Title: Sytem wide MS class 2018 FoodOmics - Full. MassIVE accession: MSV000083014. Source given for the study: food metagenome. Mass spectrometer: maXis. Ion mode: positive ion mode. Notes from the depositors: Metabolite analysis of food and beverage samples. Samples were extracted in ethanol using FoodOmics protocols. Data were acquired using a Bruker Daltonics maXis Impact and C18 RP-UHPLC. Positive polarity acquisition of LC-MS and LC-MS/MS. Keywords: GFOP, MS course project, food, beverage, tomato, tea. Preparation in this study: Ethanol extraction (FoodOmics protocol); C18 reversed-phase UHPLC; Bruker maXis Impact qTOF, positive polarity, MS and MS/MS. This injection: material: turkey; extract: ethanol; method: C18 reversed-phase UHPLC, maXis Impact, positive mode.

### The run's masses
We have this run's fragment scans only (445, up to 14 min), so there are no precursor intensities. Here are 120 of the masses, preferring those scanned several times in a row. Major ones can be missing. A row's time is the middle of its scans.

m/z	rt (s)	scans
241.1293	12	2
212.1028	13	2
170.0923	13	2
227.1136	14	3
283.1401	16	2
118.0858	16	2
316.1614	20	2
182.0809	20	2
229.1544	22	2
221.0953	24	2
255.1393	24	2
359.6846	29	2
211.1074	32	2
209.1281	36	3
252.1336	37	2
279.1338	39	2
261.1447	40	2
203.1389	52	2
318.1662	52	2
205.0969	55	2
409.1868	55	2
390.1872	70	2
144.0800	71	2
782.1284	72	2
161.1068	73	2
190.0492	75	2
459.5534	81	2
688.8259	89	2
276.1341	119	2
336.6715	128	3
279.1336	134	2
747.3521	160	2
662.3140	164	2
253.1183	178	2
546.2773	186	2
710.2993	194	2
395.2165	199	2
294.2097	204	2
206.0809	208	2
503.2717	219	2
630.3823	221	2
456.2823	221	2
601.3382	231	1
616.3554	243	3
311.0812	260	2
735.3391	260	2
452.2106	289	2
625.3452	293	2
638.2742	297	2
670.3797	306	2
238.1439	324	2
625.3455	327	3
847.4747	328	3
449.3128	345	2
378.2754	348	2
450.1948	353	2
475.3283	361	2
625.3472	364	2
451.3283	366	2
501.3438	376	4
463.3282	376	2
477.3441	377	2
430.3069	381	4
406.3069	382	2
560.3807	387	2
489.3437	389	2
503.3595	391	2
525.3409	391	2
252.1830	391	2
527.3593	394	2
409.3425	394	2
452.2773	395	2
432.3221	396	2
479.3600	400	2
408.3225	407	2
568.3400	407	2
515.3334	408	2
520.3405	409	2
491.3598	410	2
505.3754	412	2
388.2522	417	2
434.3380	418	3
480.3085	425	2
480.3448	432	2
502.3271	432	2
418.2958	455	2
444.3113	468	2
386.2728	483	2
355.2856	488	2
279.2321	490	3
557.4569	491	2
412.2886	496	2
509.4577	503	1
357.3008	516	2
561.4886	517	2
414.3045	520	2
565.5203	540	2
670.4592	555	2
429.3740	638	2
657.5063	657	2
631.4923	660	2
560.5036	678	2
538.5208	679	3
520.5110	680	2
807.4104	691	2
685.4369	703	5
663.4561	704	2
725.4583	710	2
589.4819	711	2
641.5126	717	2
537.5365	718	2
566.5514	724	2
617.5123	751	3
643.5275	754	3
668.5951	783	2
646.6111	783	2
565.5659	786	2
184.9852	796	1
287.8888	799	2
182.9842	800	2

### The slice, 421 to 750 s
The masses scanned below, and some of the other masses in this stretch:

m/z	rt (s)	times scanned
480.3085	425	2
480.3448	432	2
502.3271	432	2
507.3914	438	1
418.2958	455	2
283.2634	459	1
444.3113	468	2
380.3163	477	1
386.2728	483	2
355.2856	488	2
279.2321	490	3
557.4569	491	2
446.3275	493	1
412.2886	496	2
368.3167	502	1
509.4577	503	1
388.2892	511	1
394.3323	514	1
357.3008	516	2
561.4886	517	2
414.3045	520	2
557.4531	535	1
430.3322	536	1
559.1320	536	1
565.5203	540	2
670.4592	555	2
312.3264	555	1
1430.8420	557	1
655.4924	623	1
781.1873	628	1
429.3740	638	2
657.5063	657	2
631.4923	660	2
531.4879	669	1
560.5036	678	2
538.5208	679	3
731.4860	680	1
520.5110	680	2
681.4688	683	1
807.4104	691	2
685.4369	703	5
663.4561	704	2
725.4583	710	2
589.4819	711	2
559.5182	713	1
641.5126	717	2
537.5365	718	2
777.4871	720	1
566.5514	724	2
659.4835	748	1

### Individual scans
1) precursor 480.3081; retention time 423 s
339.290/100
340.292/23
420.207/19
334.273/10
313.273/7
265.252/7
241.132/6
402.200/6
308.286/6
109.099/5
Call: lysophosphatidylethanolamine; LPE 18:1; C23H46NO7P; [M+H]+.
Peaks: 339.290 C21H39O3+ loss of C2H8NO4P; 334.273 C21H36NO2+; 313.273 C19H37O3+ loss of C4H10NO4P; 265.252 C18H33O+

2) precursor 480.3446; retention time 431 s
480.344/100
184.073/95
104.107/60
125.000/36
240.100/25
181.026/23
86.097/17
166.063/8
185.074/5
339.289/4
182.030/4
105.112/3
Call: Likely formula C24H50NO6P ([M+H]+, ion C24H51NO6P+). Estimated probability 0.99.
Peaks: 480.344 C24H51NO6P+ precursor; 339.289 C21H39O3+; 240.100 C8H19NO5P+; 184.073 C5H15NO4P+; 181.026 C5H10O5P+; 166.063 C5H13NO3P+; 125.000 C2H6O4P+; 104.107 C5H14NO+; 86.097 C5H12N+

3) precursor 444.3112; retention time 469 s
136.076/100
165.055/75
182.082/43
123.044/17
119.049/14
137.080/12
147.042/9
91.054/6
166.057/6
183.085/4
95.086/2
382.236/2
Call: Lipid FA 18:2 amide of tyrosine (C27H41NO4, [M+H]+), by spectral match. The chain is known only by its carbons and double bonds.
Peaks: 182.082 C9H12NO3+; 165.055 C9H9O3+; 136.076 C8H10NO+; 123.044 C7H7O2+; 119.049 C8H7O+; 95.086 C7H11+; 91.054 C7H7+

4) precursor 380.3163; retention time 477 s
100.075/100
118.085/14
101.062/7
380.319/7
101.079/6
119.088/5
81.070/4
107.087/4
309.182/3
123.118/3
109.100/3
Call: Tentatively the lipid FA 18:2 amide of valine (C23H41NO3, [M+H]+). Estimated probability 0.53.
Peaks: 380.319 C23H42NO3+ precursor; 118.085 C5H12NO2+; 100.075 C5H10NO+; 81.070 C6H9+

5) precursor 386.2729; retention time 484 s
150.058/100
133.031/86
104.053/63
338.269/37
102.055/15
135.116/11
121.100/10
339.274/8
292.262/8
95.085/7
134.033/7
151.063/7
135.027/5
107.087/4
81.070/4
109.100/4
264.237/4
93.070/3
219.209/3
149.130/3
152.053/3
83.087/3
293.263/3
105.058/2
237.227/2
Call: Probably FA 16:1 amide of methionine, C21H39NO3S, as [M+H]+. Estimated probability 0.80.
Peaks: 338.269 C20H36NO3+ loss of CH4S; 292.262 C19H34NO+ loss of C2H6O2S; 150.058 C5H12NO2S+; 135.116 C10H15+; 133.031 C5H9O2S+; 121.100 C9H13+; 104.053 C4H10NS+; 102.055 C4H8NO2+; 95.085 C7H11+; 81.070 C6H9+

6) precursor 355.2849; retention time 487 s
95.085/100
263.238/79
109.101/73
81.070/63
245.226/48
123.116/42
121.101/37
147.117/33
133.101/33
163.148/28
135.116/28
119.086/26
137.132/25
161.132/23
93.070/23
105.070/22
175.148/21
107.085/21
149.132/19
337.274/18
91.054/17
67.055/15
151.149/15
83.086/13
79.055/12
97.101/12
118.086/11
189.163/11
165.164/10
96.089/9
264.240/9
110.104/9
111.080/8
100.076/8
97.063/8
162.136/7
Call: Likely formula C21H38O4 ([M+H]+, ion C21H39O4+). Estimated probability 0.95.
Peaks: 337.274 C21H37O3+ loss of H2O; 245.226 C18H29+; 189.163 C14H21+; 175.148 C13H19+; 163.148 C12H19+ loss of C9H20O4; 161.132 C12H17+; 149.132 C11H17+; 147.117 C11H15+; 137.132 C10H17+; 135.116 C10H15+; 133.101 C10H13+; 123.116 C9H15+; 121.101 C9H13+; 119.086 C9H11+; 111.080 C7H11O+; 109.101 C8H13+; 107.085 C8H11+; 105.070 C8H9+; 97.101 C7H13+; 95.085 C7H11+; 93.070 C7H9+; 91.054 C7H7+; 83.086 C6H11+; 81.070 C6H9+; 79.055 C6H7+; 67.055 C5H7+

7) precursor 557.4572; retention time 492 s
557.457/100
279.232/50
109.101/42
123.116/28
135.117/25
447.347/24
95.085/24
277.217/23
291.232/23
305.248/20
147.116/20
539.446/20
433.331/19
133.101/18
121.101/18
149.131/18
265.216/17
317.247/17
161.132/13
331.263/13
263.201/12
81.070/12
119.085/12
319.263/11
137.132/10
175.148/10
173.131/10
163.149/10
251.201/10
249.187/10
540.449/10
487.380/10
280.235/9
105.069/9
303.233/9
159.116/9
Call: Tentative composition C36H61O4+. Estimated probability 0.87.
Peaks: 557.457 C36H61O4+ precursor; 539.446 C36H59O3+ loss of H2O; 447.347 C28H47O4+ loss of C8H14; 433.331 C27H45O4+ loss of C9H16; 331.263 C22H35O2+; 319.263 C21H35O2+; 317.247 C21H33O2+; 305.248 C20H33O2+; 303.233 C20H31O2+; 291.232 C19H31O2+; 279.232 C18H31O2+; 277.217 C18H29O2+; 265.216 C17H29O2+; 263.201 C17H27O2+; 251.201 C16H27O2+; 175.148 C13H19+; 173.131 C13H17+; 163.149 C12H19+; 161.132 C12H17+; 159.116 C12H15+; 149.131 C11H17+; 147.116 C11H15+; 137.132 C10H17+; 135.117 C10H15+; 133.101 C10H13+; 123.116 C9H15+; 121.101 C9H13+; 119.085 C9H11+; 109.101 C8H13+; 105.069 C8H9+; 95.085 C7H11+; 81.070 C6H9+

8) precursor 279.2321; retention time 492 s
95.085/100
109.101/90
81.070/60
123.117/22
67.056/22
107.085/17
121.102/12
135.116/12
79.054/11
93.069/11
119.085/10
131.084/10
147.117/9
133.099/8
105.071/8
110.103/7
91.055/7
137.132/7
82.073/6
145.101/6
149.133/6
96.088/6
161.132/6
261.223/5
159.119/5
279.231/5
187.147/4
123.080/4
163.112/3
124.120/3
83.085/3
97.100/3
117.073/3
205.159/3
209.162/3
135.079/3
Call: Probably FA 18:3, C18H30O2, as [M+H]+. Estimated probability 0.82.
Peaks: 279.231 C18H31O2+ precursor; 161.132 C12H17+ loss of C6H14O2; 147.117 C11H15+ loss of C7H16O2; 145.101 C11H13+; 137.132 C10H17+ loss of C8H14O2; 135.116 C10H15+ loss of C8H16O2; 131.084 C10H11+; 123.117 C9H15+ loss of C9H16O2; 121.102 C9H13+ loss of C9H18O2; 119.085 C9H11+ loss of C9H20O2; 109.101 C8H13+ loss of C10H18O2; 107.085 C8H11+ loss of C10H20O2; 95.085 C7H11+ loss of C11H20O2; 93.069 C7H9+ loss of C11H22O2; 81.070 C6H9+ loss of C12H22O2; 79.054 C6H7+

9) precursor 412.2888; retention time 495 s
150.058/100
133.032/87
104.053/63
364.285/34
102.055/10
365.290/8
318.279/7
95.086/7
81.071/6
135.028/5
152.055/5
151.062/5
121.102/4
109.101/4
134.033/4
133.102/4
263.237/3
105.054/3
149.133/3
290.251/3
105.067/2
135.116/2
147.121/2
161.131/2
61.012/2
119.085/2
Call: Tentatively the lipid FA 18:2 amide of methionine (C23H41NO3S, [M+H]+). Estimated probability 0.60.
Peaks: 364.285 C22H38NO3+ loss of CH4S; 318.279 C21H36NO+ loss of C2H6O2S; 150.058 C5H12NO2S+; 133.032 C5H9O2S+; 121.102 C9H13+; 104.053 C4H10NS+; 102.055 C4H8NO2+; 95.086 C7H11+

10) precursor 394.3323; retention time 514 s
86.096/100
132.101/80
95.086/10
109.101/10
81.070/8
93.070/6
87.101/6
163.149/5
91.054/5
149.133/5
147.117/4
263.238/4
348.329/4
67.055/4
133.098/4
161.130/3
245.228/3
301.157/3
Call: Tentatively the lipid FA 18:2 amide of leucine (C24H43NO3, [M+H]+). Estimated probability 0.63.
Peaks: 263.238 C18H31O+ loss of C6H13NO2; 149.133 C11H17+; 147.117 C11H15+; 132.101 C6H14NO2+; 109.101 C8H13+; 95.086 C7H11+; 93.070 C7H9+; 91.054 C7H7+; 86.096 C5H12N+; 81.070 C6H9+

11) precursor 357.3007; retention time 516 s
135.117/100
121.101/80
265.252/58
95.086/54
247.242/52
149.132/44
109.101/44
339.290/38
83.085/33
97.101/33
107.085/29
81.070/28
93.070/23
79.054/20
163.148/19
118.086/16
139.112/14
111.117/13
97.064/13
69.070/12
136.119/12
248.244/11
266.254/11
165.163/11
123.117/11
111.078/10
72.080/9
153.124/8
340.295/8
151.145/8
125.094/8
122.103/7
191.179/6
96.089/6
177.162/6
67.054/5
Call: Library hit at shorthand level: MG 18:1 | C21H40O4 | [M+H]+.
Peaks: 339.290 C21H39O3+ loss of H2O; 265.252 C18H33O+ loss of C3H8O3; 247.242 C18H31+; 191.179 C14H23+; 165.163 C12H21+ loss of C9H20O4; 163.148 C12H19+; 149.132 C11H17+; 139.112 C9H15O+; 135.117 C10H15+; 123.117 C9H15+; 121.101 C9H13+; 111.117 C8H15+; 109.101 C8H13+; 107.085 C8H11+; 97.101 C7H13+; 95.086 C7H11+; 93.070 C7H9+; 83.085 C6H11+; 81.070 C6H9+

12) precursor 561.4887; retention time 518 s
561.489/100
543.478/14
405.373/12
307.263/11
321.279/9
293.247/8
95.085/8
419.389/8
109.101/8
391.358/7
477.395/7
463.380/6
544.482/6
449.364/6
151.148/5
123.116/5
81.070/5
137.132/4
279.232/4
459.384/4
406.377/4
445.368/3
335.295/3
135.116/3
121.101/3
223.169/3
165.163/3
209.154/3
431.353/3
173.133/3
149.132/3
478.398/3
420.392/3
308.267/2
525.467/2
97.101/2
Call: Ion formula C36H65O4+; adduct and structure open. Estimated probability 0.99.
Peaks: 561.489 C36H65O4+ precursor; 543.478 C36H63O3+ loss of H2O; 525.467 C36H61O2+ loss of 2 H2O; 477.395 C30H53O4+ loss of C6H12; 459.384 C30H51O3+ loss of C6H14O; 449.364 C28H49O4+ loss of C8H16; 445.368 C29H49O3+ loss of C7H16O; 431.353 C28H47O3+ loss of C8H18O; 419.389 C28H51O2+ loss of C8H14O2; 405.373 C27H49O2+ loss of C9H16O2; 391.358 C26H47O2+ loss of C10H18O2; 335.295 C22H39O2+; 321.279 C21H37O2+; 307.263 C20H35O2+; 293.247 C19H33O2+; 279.232 C18H31O2+; 223.169 C14H23O2+; 209.154 C13H21O2+; 173.133 C13H17+; 165.163 C12H21+; 151.148 C11H19+; 149.132 C11H17+; 137.132 C10H17+; 135.116 C10H15+; 123.116 C9H15+; 121.101 C9H13+; 109.101 C8H13+; 97.101 C7H13+; 95.085 C7H11+; 81.070 C6H9+

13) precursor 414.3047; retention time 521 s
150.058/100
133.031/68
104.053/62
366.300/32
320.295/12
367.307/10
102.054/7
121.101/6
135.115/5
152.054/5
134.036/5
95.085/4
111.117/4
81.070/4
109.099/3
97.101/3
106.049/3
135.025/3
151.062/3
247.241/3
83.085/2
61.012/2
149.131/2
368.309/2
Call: Lipid FA 18:1 amide of methionine (C23H43NO3S, [M+H]+), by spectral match.
Peaks: 366.300 C22H40NO3+ loss of CH4S; 320.295 C21H38NO+ loss of C2H6O2S; 247.241 C18H31+ loss of C5H13NO3S; 150.058 C5H12NO2S+; 135.025 C8H7S+; 133.031 C5H9O2S+; 121.101 C9H13+; 111.117 C8H15+; 104.053 C4H10NS+; 102.054 C4H8NO2+; 97.101 C7H13+; 95.085 C7H11+; 83.085 C6H11+; 81.070 C6H9+

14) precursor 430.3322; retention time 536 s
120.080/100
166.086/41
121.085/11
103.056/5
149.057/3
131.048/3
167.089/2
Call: Likely formula C27H43NO3 ([M+H]+, ion C27H44NO3+). Estimated probability 1.00.
Peaks: 166.086 C9H12NO2+; 120.080 C8H10N+

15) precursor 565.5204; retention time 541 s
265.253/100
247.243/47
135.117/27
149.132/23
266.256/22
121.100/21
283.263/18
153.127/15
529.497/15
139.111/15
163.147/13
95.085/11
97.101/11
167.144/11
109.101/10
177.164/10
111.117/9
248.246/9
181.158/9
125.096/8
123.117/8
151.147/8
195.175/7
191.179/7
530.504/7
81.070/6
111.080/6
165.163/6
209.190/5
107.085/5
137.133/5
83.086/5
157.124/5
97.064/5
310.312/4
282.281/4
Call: Ion formula C36H69O4+; adduct and structure open. Estimated probability 1.00.
Peaks: 529.497 C36H65O2+ loss of 2 H2O; 283.263 C18H35O2+; 265.253 C18H33O+; 247.243 C18H31+; 209.190 C14H25O+; 195.175 C13H23O+; 191.179 C14H23+; 181.158 C12H21O+; 177.164 C13H21+; 167.144 C11H19O+; 165.163 C12H21+; 163.147 C12H19+; 153.127 C10H17O+; 151.147 C11H19+; 149.132 C11H17+; 139.111 C9H15O+; 137.133 C10H17+; 135.117 C10H15+; 125.096 C8H13O+; 123.117 C9H15+; 121.100 C9H13+; 111.117 C8H15+; 111.080 C7H11O+; 109.101 C8H13+; 107.085 C8H11+; 97.101 C7H13+; 97.064 C6H9O+; 95.085 C7H11+; 83.086 C6H11+; 81.070 C6H9+

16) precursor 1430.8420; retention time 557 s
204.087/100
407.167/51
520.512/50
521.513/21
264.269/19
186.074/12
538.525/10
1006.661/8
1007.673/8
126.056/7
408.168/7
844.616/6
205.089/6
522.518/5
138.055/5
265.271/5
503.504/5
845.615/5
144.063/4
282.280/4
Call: Likely formula C68H123N3O28 ([M+H]+, ion C68H124N3O28+). Estimated probability 0.97.
Peaks: 282.280 C18H36NO+; 264.269 C18H34N+; 204.087 C8H14NO5+; 138.055 C7H8NO2+
Chance of each structure for C68H123N3O28 [M+H]+: Forssman d18:1/16:0, CCCCCCCCCCCCCC=CC(O)C(COC1OC(CO)C(OC2OC(CO)C(OC3OC(CO)C(O)C(OC4OC(CO)C(O)C(OC5OC(CO)C(O)C(O)C5NC(C)=O)C4NC(C)=O)C3O)C(O)C2O)C(O)C1O)NC(=O)CCCCCCCCCCCCCCC (0.19); i-Forssman d18:1/16:0, CCCCCCCCCCCCCC=CC(O)C(COC1OC(CO)C(OC2OC(CO)C(O)C(OC3OC(CO)C(O)C(OC4OC(CO)C(O)C(OC5OC(CO)C(O)C(O)C5NC(C)=O)C4NC(C)=O)C3O)C2O)C(O)C1O)NC(=O)CCCCCCCCCCCCCCC (0.17); CCCCCCCCCCCCCC=CC(O)C(COC1OC(CO)C(OC2OC(CO)C(OC3OC(CO)C(O)C(OC4OC(COC5OC(CO)C(O)C(O)C5NC(C)=O)C(O)C(O)C4NC(C)=O)C3O)C(O)C2O)C(O)C1O)NC(=O)CCCCCCCCCCCCCCC (0.04); not listed (0.60)

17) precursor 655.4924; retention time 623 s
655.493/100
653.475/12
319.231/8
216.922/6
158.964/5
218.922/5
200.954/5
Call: Tentative composition C41H67O6+.

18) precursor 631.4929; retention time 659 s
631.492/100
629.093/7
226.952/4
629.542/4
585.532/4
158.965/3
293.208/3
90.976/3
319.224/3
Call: Ion formula C37H68NaO6+; adduct and structure open. A better scan would help confirm this.

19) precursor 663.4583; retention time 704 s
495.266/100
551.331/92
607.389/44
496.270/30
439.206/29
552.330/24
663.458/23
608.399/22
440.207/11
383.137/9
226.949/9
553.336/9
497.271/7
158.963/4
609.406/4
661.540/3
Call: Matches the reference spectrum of Tris(2,4-di-tert-butylphenyl)phosphate. Formula C42H63O4P, ion [M+H]+, structure C(C)(C)(C)c1cc(C(C)(C)C)ccc1OP(=O)(Oc1ccc(C(C)(C)C)cc1C(C)(C)C)Oc1ccc(C(C)(C)C)cc1C(C)(C)C.
Peaks: 663.458 C42H64O4P+ precursor; 608.399 C38H57O4P+•; 607.389 C38H56O4P+ loss of C4H8; 495.266 C30H40O4P+ loss of C12H24

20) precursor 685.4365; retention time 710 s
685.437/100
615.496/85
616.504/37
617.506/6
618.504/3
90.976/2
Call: Appears at about the same time as scan 19, and together they fit one molecule, C42H63O4P, as [M+H]+ there and [M+Na]+ here. The ion is then C42H63NaO4P+.

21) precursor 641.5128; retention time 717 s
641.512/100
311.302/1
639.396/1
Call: Tentative composition C41H69O5+. A better scan would help confirm this.

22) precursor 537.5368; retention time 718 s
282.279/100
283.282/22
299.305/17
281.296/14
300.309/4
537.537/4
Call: [M+H]+ of C34H68N2O2; a weak lead is N-[2-(hexadecanoylamino)ethyl]hexadecanamide, CCCCCCCCCCCCCCCC(=O)NCCNC(=O)CCCCCCCCCCCCCCC or something close to it. Estimated probability 0.68.
Peaks: 537.537 C34H69N2O2+ precursor; 299.305 C18H39N2O+; 282.279 C18H36NO+; 281.296 C18H37N2+

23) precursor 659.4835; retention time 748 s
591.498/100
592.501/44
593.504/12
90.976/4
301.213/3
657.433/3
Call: Tentative formulas, best first: C37H72O5PS+ 0.11. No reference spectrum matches.

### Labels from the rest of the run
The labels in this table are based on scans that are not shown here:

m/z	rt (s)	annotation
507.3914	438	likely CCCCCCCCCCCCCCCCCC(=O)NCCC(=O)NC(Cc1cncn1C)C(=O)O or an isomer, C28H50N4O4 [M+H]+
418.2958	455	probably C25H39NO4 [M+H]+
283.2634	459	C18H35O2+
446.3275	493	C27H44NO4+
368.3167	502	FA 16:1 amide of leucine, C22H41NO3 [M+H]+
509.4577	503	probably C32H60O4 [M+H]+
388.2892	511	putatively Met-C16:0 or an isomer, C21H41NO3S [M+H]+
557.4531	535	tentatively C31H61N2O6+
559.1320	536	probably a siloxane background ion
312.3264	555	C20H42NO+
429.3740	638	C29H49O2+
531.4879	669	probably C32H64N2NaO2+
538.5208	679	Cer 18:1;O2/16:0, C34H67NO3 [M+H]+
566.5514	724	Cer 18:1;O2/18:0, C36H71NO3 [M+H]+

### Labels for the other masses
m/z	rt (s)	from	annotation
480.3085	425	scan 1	LPE 18:1, C23H46NO7P [M+H]+
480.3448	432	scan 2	probably C24H50NO6P [M+H]+
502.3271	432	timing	probably [M+Na]+ of the molecule that gives 480.3448 (C24H50NO6P)
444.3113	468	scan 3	putatively FA 18:2 amide of tyrosine, C27H41NO4 [M+H]+
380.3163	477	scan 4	tentatively FA 18:2 amide of valine, C23H41NO3 [M+H]+
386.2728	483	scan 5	likely FA 16:1 amide of methionine, C21H39NO3S [M+H]+
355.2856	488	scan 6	probably C21H38O4 [M+H]+
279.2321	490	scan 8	likely FA 18:3, C18H30O2 [M+H]+
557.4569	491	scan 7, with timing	probably [2M+H]+ of the molecule that gives 279.2321 (likely FA 18:3)
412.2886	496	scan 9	tentatively FA 18:2 amide of methionine, C23H41NO3S [M+H]+
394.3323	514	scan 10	tentatively FA 18:2 amide of leucine, C24H43NO3 [M+H]+
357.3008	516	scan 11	putatively MG 18:1, C21H40O4 [M+H]+
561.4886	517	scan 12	C36H65O4+
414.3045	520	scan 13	putatively FA 18:1 amide of methionine, C23H43NO3S [M+H]+
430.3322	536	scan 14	probably C27H43NO3 [M+H]+
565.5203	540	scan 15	C36H69O4+
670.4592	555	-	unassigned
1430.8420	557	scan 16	probably C68H123N3O28 [M+H]+
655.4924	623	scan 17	tentatively C41H67O6+
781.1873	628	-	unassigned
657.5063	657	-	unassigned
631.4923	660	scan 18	probably C37H68NaO6+
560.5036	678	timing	probably [M+Na]+ of the molecule that gives 538.5208 (Cer 18:1;O2/16:0)
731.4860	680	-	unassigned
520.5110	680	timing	probably [M+H-H2O]+ of the molecule that gives 538.5208 (Cer 18:1;O2/16:0)
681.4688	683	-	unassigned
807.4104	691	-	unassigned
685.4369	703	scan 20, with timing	probably [M+Na]+ of the molecule that gives 663.4561 (putatively Tris(2,4-di-tert-butylphenyl)phosphate), usually a lab contaminant
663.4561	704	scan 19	putatively Tris(2,4-di-tert-butylphenyl)phosphate, C42H63O4P [M+H]+, usually a lab contaminant
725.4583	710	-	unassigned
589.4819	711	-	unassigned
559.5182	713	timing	probably [M+Na]+ of the molecule that gives 537.5365 (tentatively N-[2-(hexadecanoylamino)ethyl]hexadecanamide or an isomer), usually a lab contaminant
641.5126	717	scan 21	tentatively C41H69O5+
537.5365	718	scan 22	tentatively N-[2-(hexadecanoylamino)ethyl]hexadecanamide or an isomer, C34H68N2O2 [M+H]+, usually a lab contaminant
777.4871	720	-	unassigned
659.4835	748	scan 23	unassigned

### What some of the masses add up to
- At 432 s, 2 masses probably come from one molecule, C24H50NO6P: 480.3448 [M+H]+ and 502.3271 [M+Na]+.
- At 490 s, 2 masses probably come from one molecule, likely FA 18:3 (C18H30O2): 279.2321 [M+H]+ and 557.4569 [2M+H]+.
- At 679 s, 3 masses probably come from one molecule, Cer 18:1;O2/16:0 (C34H67NO3): 538.5208 [M+H]+, 560.5036 [M+Na]+ and 520.5110 [M+H-H2O]+.
- At 704 s, 2 masses probably come from one molecule, putatively Tris(2,4-di-tert-butylphenyl)phosphate (C42H63O4P), usually a lab contaminant: 663.4561 [M+H]+ and 685.4369 [M+Na]+.
- At 718 s, 2 masses probably come from one molecule, tentatively N-[2-(hexadecanoylamino)ethyl]hexadecanamide or an isomer (C34H68N2O2), usually a lab contaminant: 537.5365 [M+H]+ and 559.5182 [M+Na]+.